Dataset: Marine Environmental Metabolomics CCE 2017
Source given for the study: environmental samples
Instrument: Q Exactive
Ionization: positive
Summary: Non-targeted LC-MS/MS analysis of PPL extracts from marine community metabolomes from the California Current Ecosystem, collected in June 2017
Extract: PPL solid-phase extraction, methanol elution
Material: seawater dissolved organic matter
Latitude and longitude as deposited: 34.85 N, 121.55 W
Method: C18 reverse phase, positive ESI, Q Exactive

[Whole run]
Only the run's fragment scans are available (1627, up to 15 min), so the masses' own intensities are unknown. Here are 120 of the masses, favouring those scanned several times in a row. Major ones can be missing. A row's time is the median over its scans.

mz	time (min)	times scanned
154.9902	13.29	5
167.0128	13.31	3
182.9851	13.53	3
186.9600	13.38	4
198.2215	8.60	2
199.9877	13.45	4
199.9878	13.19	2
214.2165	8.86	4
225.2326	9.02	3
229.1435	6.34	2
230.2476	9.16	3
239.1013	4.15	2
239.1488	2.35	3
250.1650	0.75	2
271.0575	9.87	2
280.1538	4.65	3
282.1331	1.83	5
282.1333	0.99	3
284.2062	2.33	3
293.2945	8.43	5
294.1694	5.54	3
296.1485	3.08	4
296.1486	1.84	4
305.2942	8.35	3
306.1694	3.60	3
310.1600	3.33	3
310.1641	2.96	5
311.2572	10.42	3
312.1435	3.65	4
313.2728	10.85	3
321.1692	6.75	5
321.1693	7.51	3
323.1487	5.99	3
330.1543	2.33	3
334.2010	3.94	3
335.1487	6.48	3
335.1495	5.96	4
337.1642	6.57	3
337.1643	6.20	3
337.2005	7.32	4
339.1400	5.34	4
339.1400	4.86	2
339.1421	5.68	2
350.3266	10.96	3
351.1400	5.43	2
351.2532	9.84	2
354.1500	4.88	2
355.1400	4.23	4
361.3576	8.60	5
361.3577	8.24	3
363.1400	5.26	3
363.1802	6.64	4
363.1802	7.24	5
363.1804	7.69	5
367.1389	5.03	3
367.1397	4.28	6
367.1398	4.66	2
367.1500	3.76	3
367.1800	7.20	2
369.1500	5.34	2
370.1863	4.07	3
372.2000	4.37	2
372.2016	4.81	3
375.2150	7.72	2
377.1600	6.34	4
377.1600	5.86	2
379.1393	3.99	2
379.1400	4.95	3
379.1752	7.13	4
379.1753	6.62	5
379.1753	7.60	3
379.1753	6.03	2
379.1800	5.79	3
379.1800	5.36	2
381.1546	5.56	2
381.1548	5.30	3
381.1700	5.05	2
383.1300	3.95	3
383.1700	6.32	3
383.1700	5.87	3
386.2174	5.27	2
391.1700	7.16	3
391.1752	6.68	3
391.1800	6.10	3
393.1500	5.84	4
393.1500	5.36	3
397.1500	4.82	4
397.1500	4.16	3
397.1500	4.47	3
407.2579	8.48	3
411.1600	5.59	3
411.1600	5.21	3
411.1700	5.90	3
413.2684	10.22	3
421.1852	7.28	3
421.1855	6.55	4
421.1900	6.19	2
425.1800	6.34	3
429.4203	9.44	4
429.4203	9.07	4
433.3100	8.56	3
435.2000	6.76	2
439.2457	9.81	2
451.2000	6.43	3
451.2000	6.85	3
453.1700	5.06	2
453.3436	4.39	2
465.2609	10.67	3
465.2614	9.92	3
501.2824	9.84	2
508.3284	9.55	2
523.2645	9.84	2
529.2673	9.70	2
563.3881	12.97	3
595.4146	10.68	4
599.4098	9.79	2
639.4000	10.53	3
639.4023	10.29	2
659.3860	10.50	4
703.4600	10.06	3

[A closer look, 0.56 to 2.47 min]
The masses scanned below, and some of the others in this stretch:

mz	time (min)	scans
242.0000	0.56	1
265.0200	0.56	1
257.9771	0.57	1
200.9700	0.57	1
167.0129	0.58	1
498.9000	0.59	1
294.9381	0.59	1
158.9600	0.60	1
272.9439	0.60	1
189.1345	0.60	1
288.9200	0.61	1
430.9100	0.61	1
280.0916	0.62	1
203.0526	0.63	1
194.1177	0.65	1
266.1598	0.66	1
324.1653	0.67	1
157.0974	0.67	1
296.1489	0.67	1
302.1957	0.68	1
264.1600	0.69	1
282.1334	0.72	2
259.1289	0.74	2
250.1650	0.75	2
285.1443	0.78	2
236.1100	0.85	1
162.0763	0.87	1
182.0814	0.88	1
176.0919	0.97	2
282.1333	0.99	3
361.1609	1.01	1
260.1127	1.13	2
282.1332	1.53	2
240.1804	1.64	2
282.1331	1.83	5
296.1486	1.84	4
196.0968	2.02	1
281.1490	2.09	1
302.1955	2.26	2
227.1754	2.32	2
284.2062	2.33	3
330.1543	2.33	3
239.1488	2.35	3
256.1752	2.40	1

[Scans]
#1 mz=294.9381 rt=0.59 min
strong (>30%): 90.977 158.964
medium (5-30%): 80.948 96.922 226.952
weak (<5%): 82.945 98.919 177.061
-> Reads as salt cluster ion.

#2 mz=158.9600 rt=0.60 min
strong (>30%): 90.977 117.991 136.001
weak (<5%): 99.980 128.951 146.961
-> Reads as inorganic or metal-containing ion.

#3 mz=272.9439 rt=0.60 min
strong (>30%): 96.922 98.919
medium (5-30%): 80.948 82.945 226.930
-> Reads as inorganic or metal-containing ion.

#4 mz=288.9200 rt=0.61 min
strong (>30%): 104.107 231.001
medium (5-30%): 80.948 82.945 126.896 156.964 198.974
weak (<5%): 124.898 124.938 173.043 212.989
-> Reads as inorganic or metal-containing ion. This scan alone may not settle the call.

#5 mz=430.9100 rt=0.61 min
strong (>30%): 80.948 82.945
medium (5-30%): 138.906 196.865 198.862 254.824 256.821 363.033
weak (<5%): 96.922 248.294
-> Reads as salt cluster ion.

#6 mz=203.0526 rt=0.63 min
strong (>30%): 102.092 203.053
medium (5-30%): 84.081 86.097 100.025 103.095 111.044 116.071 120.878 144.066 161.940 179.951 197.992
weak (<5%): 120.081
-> Formula: undetermined. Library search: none.

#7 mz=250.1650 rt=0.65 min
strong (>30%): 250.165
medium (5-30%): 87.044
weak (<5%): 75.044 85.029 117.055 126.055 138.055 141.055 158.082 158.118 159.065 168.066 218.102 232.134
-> Ion formula probably C11H24NO5+. This spectrum alone may not be enough to confirm it.

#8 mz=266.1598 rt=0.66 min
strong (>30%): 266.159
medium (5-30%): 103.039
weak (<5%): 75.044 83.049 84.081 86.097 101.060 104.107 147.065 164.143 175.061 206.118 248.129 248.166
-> Ion formula probably C11H24NO6+. This spectrum alone may not be enough to confirm it.
Peaks:
  266.159 = C11H24NO6+ (precursor)
  147.065 = C6H11O4+
  103.039 = C4H7O3+
  101.060 = C5H9O2+
  83.049 = C5H7O+
  75.044 = C3H7O2+

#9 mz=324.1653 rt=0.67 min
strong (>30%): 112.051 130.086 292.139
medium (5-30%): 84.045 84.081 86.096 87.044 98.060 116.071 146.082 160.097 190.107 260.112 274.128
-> C13H26NO8+; most likely C13H25NO8 as [M+H]+. No structure assigned. This scan alone may not settle the call.
Peaks:
  292.139 = C12H22NO7+ loss of CH4O
  274.128 = C12H20NO6+
  190.107 = C8H16NO4+
  160.097 = C7H14NO3+
  146.082 = C6H12NO3+
  130.086 = C6H12NO2+
  116.071 = C5H10NO2+
  98.060 = C5H8NO+
  87.044 = C4H7O2+
  86.096 = C5H12N+
  84.081 = C5H10N+
  84.045 = C4H6NO+

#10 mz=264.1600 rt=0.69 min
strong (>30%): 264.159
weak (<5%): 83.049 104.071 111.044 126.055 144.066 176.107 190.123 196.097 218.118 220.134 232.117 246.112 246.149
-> Ion formula probably C15H22NO3+.
Peaks:
  264.159 = C15H22NO3+ (precursor)
  246.149 = C15H20NO2+ loss of H2O
  220.134 = C13H18NO2+ loss of C2H4O
  218.118 = C13H16NO2+ loss of C2H6O
  196.097 = C10H14NO3+ loss of C5H8
  190.123 = C12H16NO+ loss of C3H6O2
  176.107 = C11H14NO+ loss of C4H8O2
  144.066 = C6H10NO3+
  126.055 = C6H8NO2+
  111.044 = C6H7O2+
  104.071 = C4H10NO2+
  83.049 = C5H7O+

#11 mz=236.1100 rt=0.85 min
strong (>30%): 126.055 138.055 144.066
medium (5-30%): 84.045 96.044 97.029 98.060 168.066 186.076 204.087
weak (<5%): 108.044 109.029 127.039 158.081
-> Low-mass fragments fit 98.060 C5H8NO+, 96.044 C5H6NO+, 84.045 C4H6NO+. Formula: undetermined. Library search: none.

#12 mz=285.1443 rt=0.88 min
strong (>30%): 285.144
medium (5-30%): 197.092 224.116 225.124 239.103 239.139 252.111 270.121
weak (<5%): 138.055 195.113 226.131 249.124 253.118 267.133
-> [M+H]+ of C13H20N2O5, probably Palythene, CC=CNC1=C(OC)C(=NCC(=O)O)CC(O)(CO)C1. Likely class: Carboxylic acids and derivatives.
Peaks:
  285.144 = C13H21N2O5+ (precursor)
  270.121 = C12H18N2O5+•
  267.133 = C13H19N2O4+ loss of H2O
  253.118 = C12H17N2O4+ loss of CH4O
  252.111 = C12H16N2O4+•
  249.124 = C13H17N2O3+ loss of 2 H2O
  239.139 = C12H19N2O3+ loss of CH2O2
  239.103 = C11H15N2O4+ loss of C2H6O
  226.131 = C11H18N2O3+•
  225.124 = C11H17N2O3+ loss of C2H4O2
  224.116 = C11H16N2O3+•
  197.092 = C9H13N2O3+ loss of C4H8O2
  195.113 = C10H15N2O2+ loss of C3H6O3
  138.055 = C7H8NO2+
Ranked candidates for C13H20N2O5 [M+H]+:
  Palythene, CC=CNC1=C(OC)C(=NCC(=O)O)CC(O)(CO)C1, p=76%
  none of these, p=24%

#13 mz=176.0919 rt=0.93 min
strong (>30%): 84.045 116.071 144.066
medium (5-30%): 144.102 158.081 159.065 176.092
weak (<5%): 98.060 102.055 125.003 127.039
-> [M+H]+ of C7H13NO4; best candidate, uncertain: dimethyl 2-aminopentanedioate, COC(=O)CCC(N)C(=O)OC. Likely class: Carboxylic acids and derivatives.
Peaks:
  176.092 = C7H14NO4+ (precursor)
  159.065 = C7H11O4+ loss of NH3
  158.081 = C7H12NO3+ loss of H2O
  144.066 = C6H10NO3+ loss of CH4O
  116.071 = C5H10NO2+ loss of C2H4O2
  102.055 = C4H8NO2+ loss of C3H6O2
  98.060 = C5H8NO+ loss of C2H6O3
  84.045 = C4H6NO+ loss of C3H8O3
Ranked candidates for C7H13NO4 [M+H]+:
  dimethyl 2-aminopentanedioate, COC(=O)CCC(N)C(=O)OC, p=70%
  none of these, p=30%

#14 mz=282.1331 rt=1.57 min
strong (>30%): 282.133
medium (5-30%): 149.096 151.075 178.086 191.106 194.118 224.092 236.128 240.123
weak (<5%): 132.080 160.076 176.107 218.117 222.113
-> C14H20NO5+; most likely C14H19NO5 as [M+H]+. No structure assigned. Likely class: Carboxylic acids and derivatives.
Peaks:
  282.133 = C14H20NO5+ (precursor)
  240.123 = C12H18NO4+ loss of C2H2O
  236.128 = C13H18NO3+ loss of CH2O2
  224.092 = C11H14NO4+ loss of C3H6O
  222.113 = C12H16NO3+ loss of C2H4O2
  218.117 = C13H16NO2+ loss of CH2O2 + H2O
  194.118 = C11H16NO2+ loss of C3H4O3
  191.106 = C12H15O2+ loss of C2H5NO3
  178.086 = C10H12NO2+
  176.107 = C11H14NO+
  160.076 = C10H10NO+
  151.075 = C9H11O2+
  149.096 = C10H13O+
  132.080 = C9H10N+
Ranked candidates for C14H19NO5 [M+H]+:
  CC(=O)C=CC=C(C)C1CNC(C(=O)O)C1CC(=O)O (in silico), p=22%
  none of these, p=78%

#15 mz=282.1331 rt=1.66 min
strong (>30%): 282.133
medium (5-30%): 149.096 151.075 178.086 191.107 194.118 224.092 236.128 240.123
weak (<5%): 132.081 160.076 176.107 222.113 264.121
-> C14H20NO5+; most likely C14H19NO5 as [M+H]+. No structure assigned. Likely class: Carboxylic acids and derivatives.
Peaks:
  282.133 = C14H20NO5+ (precursor)
  240.123 = C12H18NO4+ loss of C2H2O
  236.128 = C13H18NO3+ loss of CH2O2
  224.092 = C11H14NO4+ loss of C3H6O
  222.113 = C12H16NO3+ loss of C2H4O2
  194.118 = C11H16NO2+ loss of C3H4O3
  191.107 = C12H15O2+ loss of C2H5NO3
  178.086 = C10H12NO2+
  176.107 = C11H14NO+
  160.076 = C10H10NO+
  151.075 = C9H11O2+
  149.096 = C10H13O+
  132.081 = C9H10N+
Ranked candidates for C14H19NO5 [M+H]+:
  CC(=O)C=CC=C(C)C1CNC(C(=O)O)C1CC(=O)O (in silico), p=22%
  none of these, p=78%

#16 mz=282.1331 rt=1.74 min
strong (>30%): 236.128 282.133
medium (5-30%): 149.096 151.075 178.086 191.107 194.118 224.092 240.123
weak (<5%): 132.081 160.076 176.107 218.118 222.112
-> C14H20NO5+; most likely C14H19NO5 as [M+H]+. No structure assigned. Likely class: Carboxylic acids and derivatives.
Peaks:
  282.133 = C14H20NO5+ (precursor)
  240.123 = C12H18NO4+ loss of C2H2O
  236.128 = C13H18NO3+ loss of CH2O2
  224.092 = C11H14NO4+ loss of C3H6O
  222.112 = C12H16NO3+ loss of C2H4O2
  218.118 = C13H16NO2+ loss of CH2O2 + H2O
  194.118 = C11H16NO2+ loss of C3H4O3
  191.107 = C12H15O2+ loss of C2H5NO3
  178.086 = C10H12NO2+
  176.107 = C11H14NO+
  160.076 = C10H10NO+
  151.075 = C9H11O2+
  149.096 = C10H13O+
  132.081 = C9H10N+
Ranked candidates for C14H19NO5 [M+H]+:
  CC(=O)C=CC=C(C)C1CNC(C(=O)O)C1CC(=O)O (in silico), p=22%
  none of these, p=78%

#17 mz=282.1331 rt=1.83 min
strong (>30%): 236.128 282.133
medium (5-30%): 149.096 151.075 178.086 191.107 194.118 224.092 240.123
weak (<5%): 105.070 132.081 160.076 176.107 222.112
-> C14H20NO5+; most likely C14H19NO5 as [M+H]+. No structure assigned. Likely class: Carboxylic acids and derivatives.
Peaks:
  282.133 = C14H20NO5+ (precursor)
  240.123 = C12H18NO4+ loss of C2H2O
  236.128 = C13H18NO3+ loss of CH2O2
  224.092 = C11H14NO4+ loss of C3H6O
  222.112 = C12H16NO3+ loss of C2H4O2
  194.118 = C11H16NO2+ loss of C3H4O3
  191.107 = C12H15O2+ loss of C2H5NO3
  178.086 = C10H12NO2+
  176.107 = C11H14NO+
  160.076 = C10H10NO+
  151.075 = C9H11O2+
  149.096 = C10H13O+
  132.081 = C9H10N+
  105.070 = C8H9+
Ranked candidates for C14H19NO5 [M+H]+:
  CC(=O)C=CC=C(C)C1CNC(C(=O)O)C1CC(=O)O (in silico), p=22%
  none of these, p=78%

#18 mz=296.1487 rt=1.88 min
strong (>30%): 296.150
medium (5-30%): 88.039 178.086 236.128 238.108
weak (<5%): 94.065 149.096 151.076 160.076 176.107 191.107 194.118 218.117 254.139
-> C15H22NO5+; most likely C15H21NO5 as [M+H]+. No structure assigned.
Peaks:
  296.150 = C15H22NO5+ (precursor)
  254.139 = C13H20NO4+ loss of C2H2O
  238.108 = C12H16NO4+ loss of C3H6O
  236.128 = C13H18NO3+ loss of C2H4O2
  218.117 = C13H16NO2+ loss of C2H6O3
  194.118 = C11H16NO2+
  191.107 = C12H15O2+
  178.086 = C10H12NO2+
  176.107 = C11H14NO+
  160.076 = C10H10NO+
  151.076 = C9H11O2+
  149.096 = C10H13O+
  94.065 = C6H8N+
  88.039 = C3H6NO2+

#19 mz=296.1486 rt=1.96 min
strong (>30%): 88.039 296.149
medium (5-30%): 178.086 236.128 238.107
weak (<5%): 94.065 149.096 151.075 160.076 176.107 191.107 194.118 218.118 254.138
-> C15H22NO5+; most likely C15H21NO5 as [M+H]+. No structure assigned.
Peaks:
  296.149 = C15H22NO5+ (precursor)
  254.138 = C13H20NO4+ loss of C2H2O
  238.107 = C12H16NO4+ loss of C3H6O
  236.128 = C13H18NO3+ loss of C2H4O2
  218.118 = C13H16NO2+ loss of C2H6O3
  194.118 = C11H16NO2+
  191.107 = C12H15O2+
  178.086 = C10H12NO2+
  176.107 = C11H14NO+
  160.076 = C10H10NO+
  151.075 = C9H11O2+
  149.096 = C10H13O+
  94.065 = C6H8N+
  88.039 = C3H6NO2+

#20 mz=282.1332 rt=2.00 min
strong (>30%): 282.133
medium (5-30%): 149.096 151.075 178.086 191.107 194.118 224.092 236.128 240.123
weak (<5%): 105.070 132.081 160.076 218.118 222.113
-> C14H20NO5+; most likely C14H19NO5 as [M+H]+. No structure assigned. Likely class: Carboxylic acids and derivatives.
Peaks:
  282.133 = C14H20NO5+ (precursor)
  240.123 = C12H18NO4+ loss of C2H2O
  236.128 = C13H18NO3+ loss of CH2O2
  224.092 = C11H14NO4+ loss of C3H6O
  222.113 = C12H16NO3+ loss of C2H4O2
  218.118 = C13H16NO2+ loss of CH2O2 + H2O
  194.118 = C11H16NO2+ loss of C3H4O3
  191.107 = C12H15O2+ loss of C2H5NO3
  178.086 = C10H12NO2+
  160.076 = C10H10NO+
  151.075 = C9H11O2+
  149.096 = C10H13O+
  132.081 = C9H10N+
  105.070 = C8H9+
Ranked candidates for C14H19NO5 [M+H]+:
  CC(=O)C=CC=C(C)C1CNC(C(=O)O)C1CC(=O)O (in silico), p=22%
  none of these, p=78%

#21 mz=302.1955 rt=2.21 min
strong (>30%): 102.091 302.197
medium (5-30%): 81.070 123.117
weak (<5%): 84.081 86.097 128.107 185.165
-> C15H28NO5+; most likely C15H27NO5 as [M+H]+. No structure assigned.
Peaks:
  302.197 = C15H28NO5+ (precursor)
  123.117 = C9H15+
  102.091 = C5H12NO+
  86.097 = C5H12N+
  84.081 = C5H10N+
  81.070 = C6H9+
Ranked candidates for C15H27NO5 [M+H]+:
  CC1(C)CC(OC(=O)CCC(=O)O)CC(C)(C)N1CCO, p=52%
  CC1(C)CC(O)CC(C)(C)N1CCOC(=O)CCC(=O)O, p=7%
  CCON1C(C)(C)CC(OC(=O)CCC(=O)O)CC1(C)C, p=3%
  none of these, p=38%

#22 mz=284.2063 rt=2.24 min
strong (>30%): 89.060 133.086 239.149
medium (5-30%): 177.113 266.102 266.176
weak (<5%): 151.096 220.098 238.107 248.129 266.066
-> C12H30NO6+; most likely C12H26O6 as [M+NH4]+. No structure assigned. Likely class: Organooxygen compounds.
Peaks:
  239.149 = C10H23O6+ loss of C2H7N
  151.096 = C6H15O4+
  133.086 = C6H13O3+
  89.060 = C4H9O2+
Ranked candidates for C12H26O6 [M+NH4]+:
  3,6,9,12,15-Pentaoxaheptadecan-1-ol, CCOCCOCCOCCOCCOCCO, p=41%
  none of these, p=59%

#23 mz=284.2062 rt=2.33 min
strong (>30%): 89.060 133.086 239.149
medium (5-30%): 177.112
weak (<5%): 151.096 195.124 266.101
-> [M+NH4]+ of C12H26O6; best candidate, uncertain: 3,6,9,12,15-Pentaoxaheptadecan-1-ol, CCOCCOCCOCCOCCOCCO. Likely class: Organooxygen compounds.
Peaks:
  239.149 = C10H23O6+ loss of C2H7N
  151.096 = C6H15O4+
  133.086 = C6H13O3+
  89.060 = C4H9O2+
Ranked candidates for C12H26O6 [M+NH4]+:
  3,6,9,12,15-Pentaoxaheptadecan-1-ol, CCOCCOCCOCCOCCOCCO, p=54%
  none of these, p=46%

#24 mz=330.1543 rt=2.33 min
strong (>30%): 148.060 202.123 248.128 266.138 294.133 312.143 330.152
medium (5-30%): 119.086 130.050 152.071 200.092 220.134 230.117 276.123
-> The ion is C15H24NO7+.
Peaks:
  330.152 = C15H24NO7+ (precursor)
  312.143 = C15H22NO6+ loss of H2O
  294.133 = C15H20NO5+ loss of 2 H2O
  276.123 = C15H18NO4+ loss of 3 H2O
  266.138 = C14H20NO4+ loss of CH2O2 + H2O
  248.128 = C14H18NO3+
  230.117 = C14H16NO2+
  220.134 = C13H18NO2+
  202.123 = C13H16NO+
  200.092 = C9H14NO4+
  152.071 = C8H10NO2+
  148.060 = C5H10NO4+
  130.050 = C5H8NO3+
  119.086 = C9H11+

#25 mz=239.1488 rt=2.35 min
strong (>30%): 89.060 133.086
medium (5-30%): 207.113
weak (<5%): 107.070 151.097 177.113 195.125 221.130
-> The ion is C10H23O6+. Likely class: Organooxygen compounds. May be an in-source fragment.
Peaks:
  177.113 = C8H17O4+ loss of C2H6O2
  133.086 = C6H13O3+
  89.060 = C4H9O2+

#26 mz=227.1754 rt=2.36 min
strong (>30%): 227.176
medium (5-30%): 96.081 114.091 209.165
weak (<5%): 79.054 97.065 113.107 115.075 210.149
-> The ion is C12H23N2O2+.
Peaks:
  227.176 = C12H23N2O2+ (precursor)
  209.165 = C12H21N2O+ loss of H2O
  115.075 = C6H11O2+
  114.091 = C6H12NO+
  113.107 = C6H13N2+
  96.081 = C6H10N+
  79.054 = C6H7+

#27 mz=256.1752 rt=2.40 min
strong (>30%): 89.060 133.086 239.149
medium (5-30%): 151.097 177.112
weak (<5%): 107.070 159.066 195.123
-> pentaethylene glycol, OCCOCCOCCOCCOCCO; C10H22O6, [M+NH4]+. No standard was run.
Peaks:
  239.149 = C10H23O6+ loss of NH3
  195.123 = C8H19O5+ loss of C2H7NO
  177.112 = C8H17O4+
  151.097 = C6H15O4+
  133.086 = C6H13O3+
  89.060 = C4H9O2+
Ranked candidates for C10H22O6 [M+NH4]+:
  pentaethylene glycol, OCCOCCOCCOCCOCCO, p=91%
  none of these, p=9%

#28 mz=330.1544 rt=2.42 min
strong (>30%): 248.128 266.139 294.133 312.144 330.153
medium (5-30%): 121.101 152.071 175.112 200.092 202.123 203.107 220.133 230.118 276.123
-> The ion is C15H24NO7+.
Peaks:
  330.153 = C15H24NO7+ (precursor)
  312.144 = C15H22NO6+ loss of H2O
  294.133 = C15H20NO5+ loss of 2 H2O
  276.123 = C15H18NO4+ loss of 3 H2O
  266.139 = C14H20NO4+ loss of CH2O2 + H2O
  248.128 = C14H18NO3+
  230.118 = C14H16NO2+
  220.133 = C13H18NO2+
  203.107 = C13H15O2+
  202.123 = C13H16NO+
  200.092 = C9H14NO4+
  175.112 = C12H15O+
  152.071 = C8H10NO2+
  121.101 = C9H13+

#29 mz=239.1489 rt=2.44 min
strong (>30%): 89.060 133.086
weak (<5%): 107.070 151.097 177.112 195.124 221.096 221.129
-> Elutes with scan 27, and the two masses fit one molecule, C10H22O6, as [M+NH4]+ there and [M+H]+ here. So this ion is probably C10H23O6+.
Peaks:
  177.112 = C8H17O4+ loss of C2H6O2
  133.086 = C6H13O3+
  89.060 = C4H9O2+

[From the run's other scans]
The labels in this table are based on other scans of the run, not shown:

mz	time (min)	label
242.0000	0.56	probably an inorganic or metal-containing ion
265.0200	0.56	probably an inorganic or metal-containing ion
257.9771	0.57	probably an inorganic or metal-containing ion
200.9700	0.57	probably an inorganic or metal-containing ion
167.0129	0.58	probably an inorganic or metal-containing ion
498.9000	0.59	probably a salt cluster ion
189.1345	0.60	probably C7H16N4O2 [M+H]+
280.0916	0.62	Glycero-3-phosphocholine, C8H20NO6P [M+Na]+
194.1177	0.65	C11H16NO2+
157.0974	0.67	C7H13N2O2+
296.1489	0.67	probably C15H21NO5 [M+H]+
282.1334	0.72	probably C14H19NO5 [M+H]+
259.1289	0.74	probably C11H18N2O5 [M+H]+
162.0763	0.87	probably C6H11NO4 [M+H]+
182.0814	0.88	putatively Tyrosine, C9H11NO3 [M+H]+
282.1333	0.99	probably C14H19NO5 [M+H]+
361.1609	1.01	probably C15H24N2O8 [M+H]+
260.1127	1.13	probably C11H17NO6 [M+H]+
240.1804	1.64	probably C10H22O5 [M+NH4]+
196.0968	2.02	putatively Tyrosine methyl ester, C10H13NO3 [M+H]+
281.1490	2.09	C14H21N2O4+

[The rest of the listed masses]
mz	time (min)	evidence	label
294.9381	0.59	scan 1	probably a salt cluster ion
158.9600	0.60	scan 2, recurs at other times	probably an inorganic or metal-containing ion (perhaps background, or a peak's tail)
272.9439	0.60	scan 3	probably an inorganic or metal-containing ion
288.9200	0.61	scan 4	probably an inorganic or metal-containing ion
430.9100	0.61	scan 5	probably a salt cluster ion
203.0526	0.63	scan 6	unlabelled
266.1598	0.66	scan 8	tentatively C11H24NO6+
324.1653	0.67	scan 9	probably C13H25NO8 [M+H]+
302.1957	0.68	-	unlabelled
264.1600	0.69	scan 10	tentatively C15H22NO3+
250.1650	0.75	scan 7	tentatively C11H24NO5+
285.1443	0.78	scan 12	likely Palythene, C13H20N2O5 [M+H]+
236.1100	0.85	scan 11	unlabelled
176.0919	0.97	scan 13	tentatively dimethyl 2-aminopentanedioate, C7H13NO4 [M+H]+
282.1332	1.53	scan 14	probably C14H19NO5 [M+H]+
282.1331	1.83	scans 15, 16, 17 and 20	probably C14H19NO5 [M+H]+
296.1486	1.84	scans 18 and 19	probably C15H21NO5 [M+H]+
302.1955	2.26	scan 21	probably C15H27NO5 [M+H]+
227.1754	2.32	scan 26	C12H23N2O2+
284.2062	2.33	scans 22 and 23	tentatively 3,6,9,12,15-Pentaoxaheptadecan-1-ol, C12H26O6 [M+NH4]+, usually a lab contaminant
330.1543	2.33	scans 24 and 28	C15H24NO7+
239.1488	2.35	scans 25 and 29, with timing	probably [M+H]+ of the molecule that gives 256.1752 (pentaethylene glycol), usually a lab contaminant
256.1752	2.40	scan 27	pentaethylene glycol, C10H22O6 [M+NH4]+, usually a lab contaminant

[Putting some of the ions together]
- At 2.40 min, 2 masses probably come from one molecule, pentaethylene glycol (C10H22O6), usually a lab contaminant: 256.1752 [M+NH4]+ and 239.1488 [M+H]+.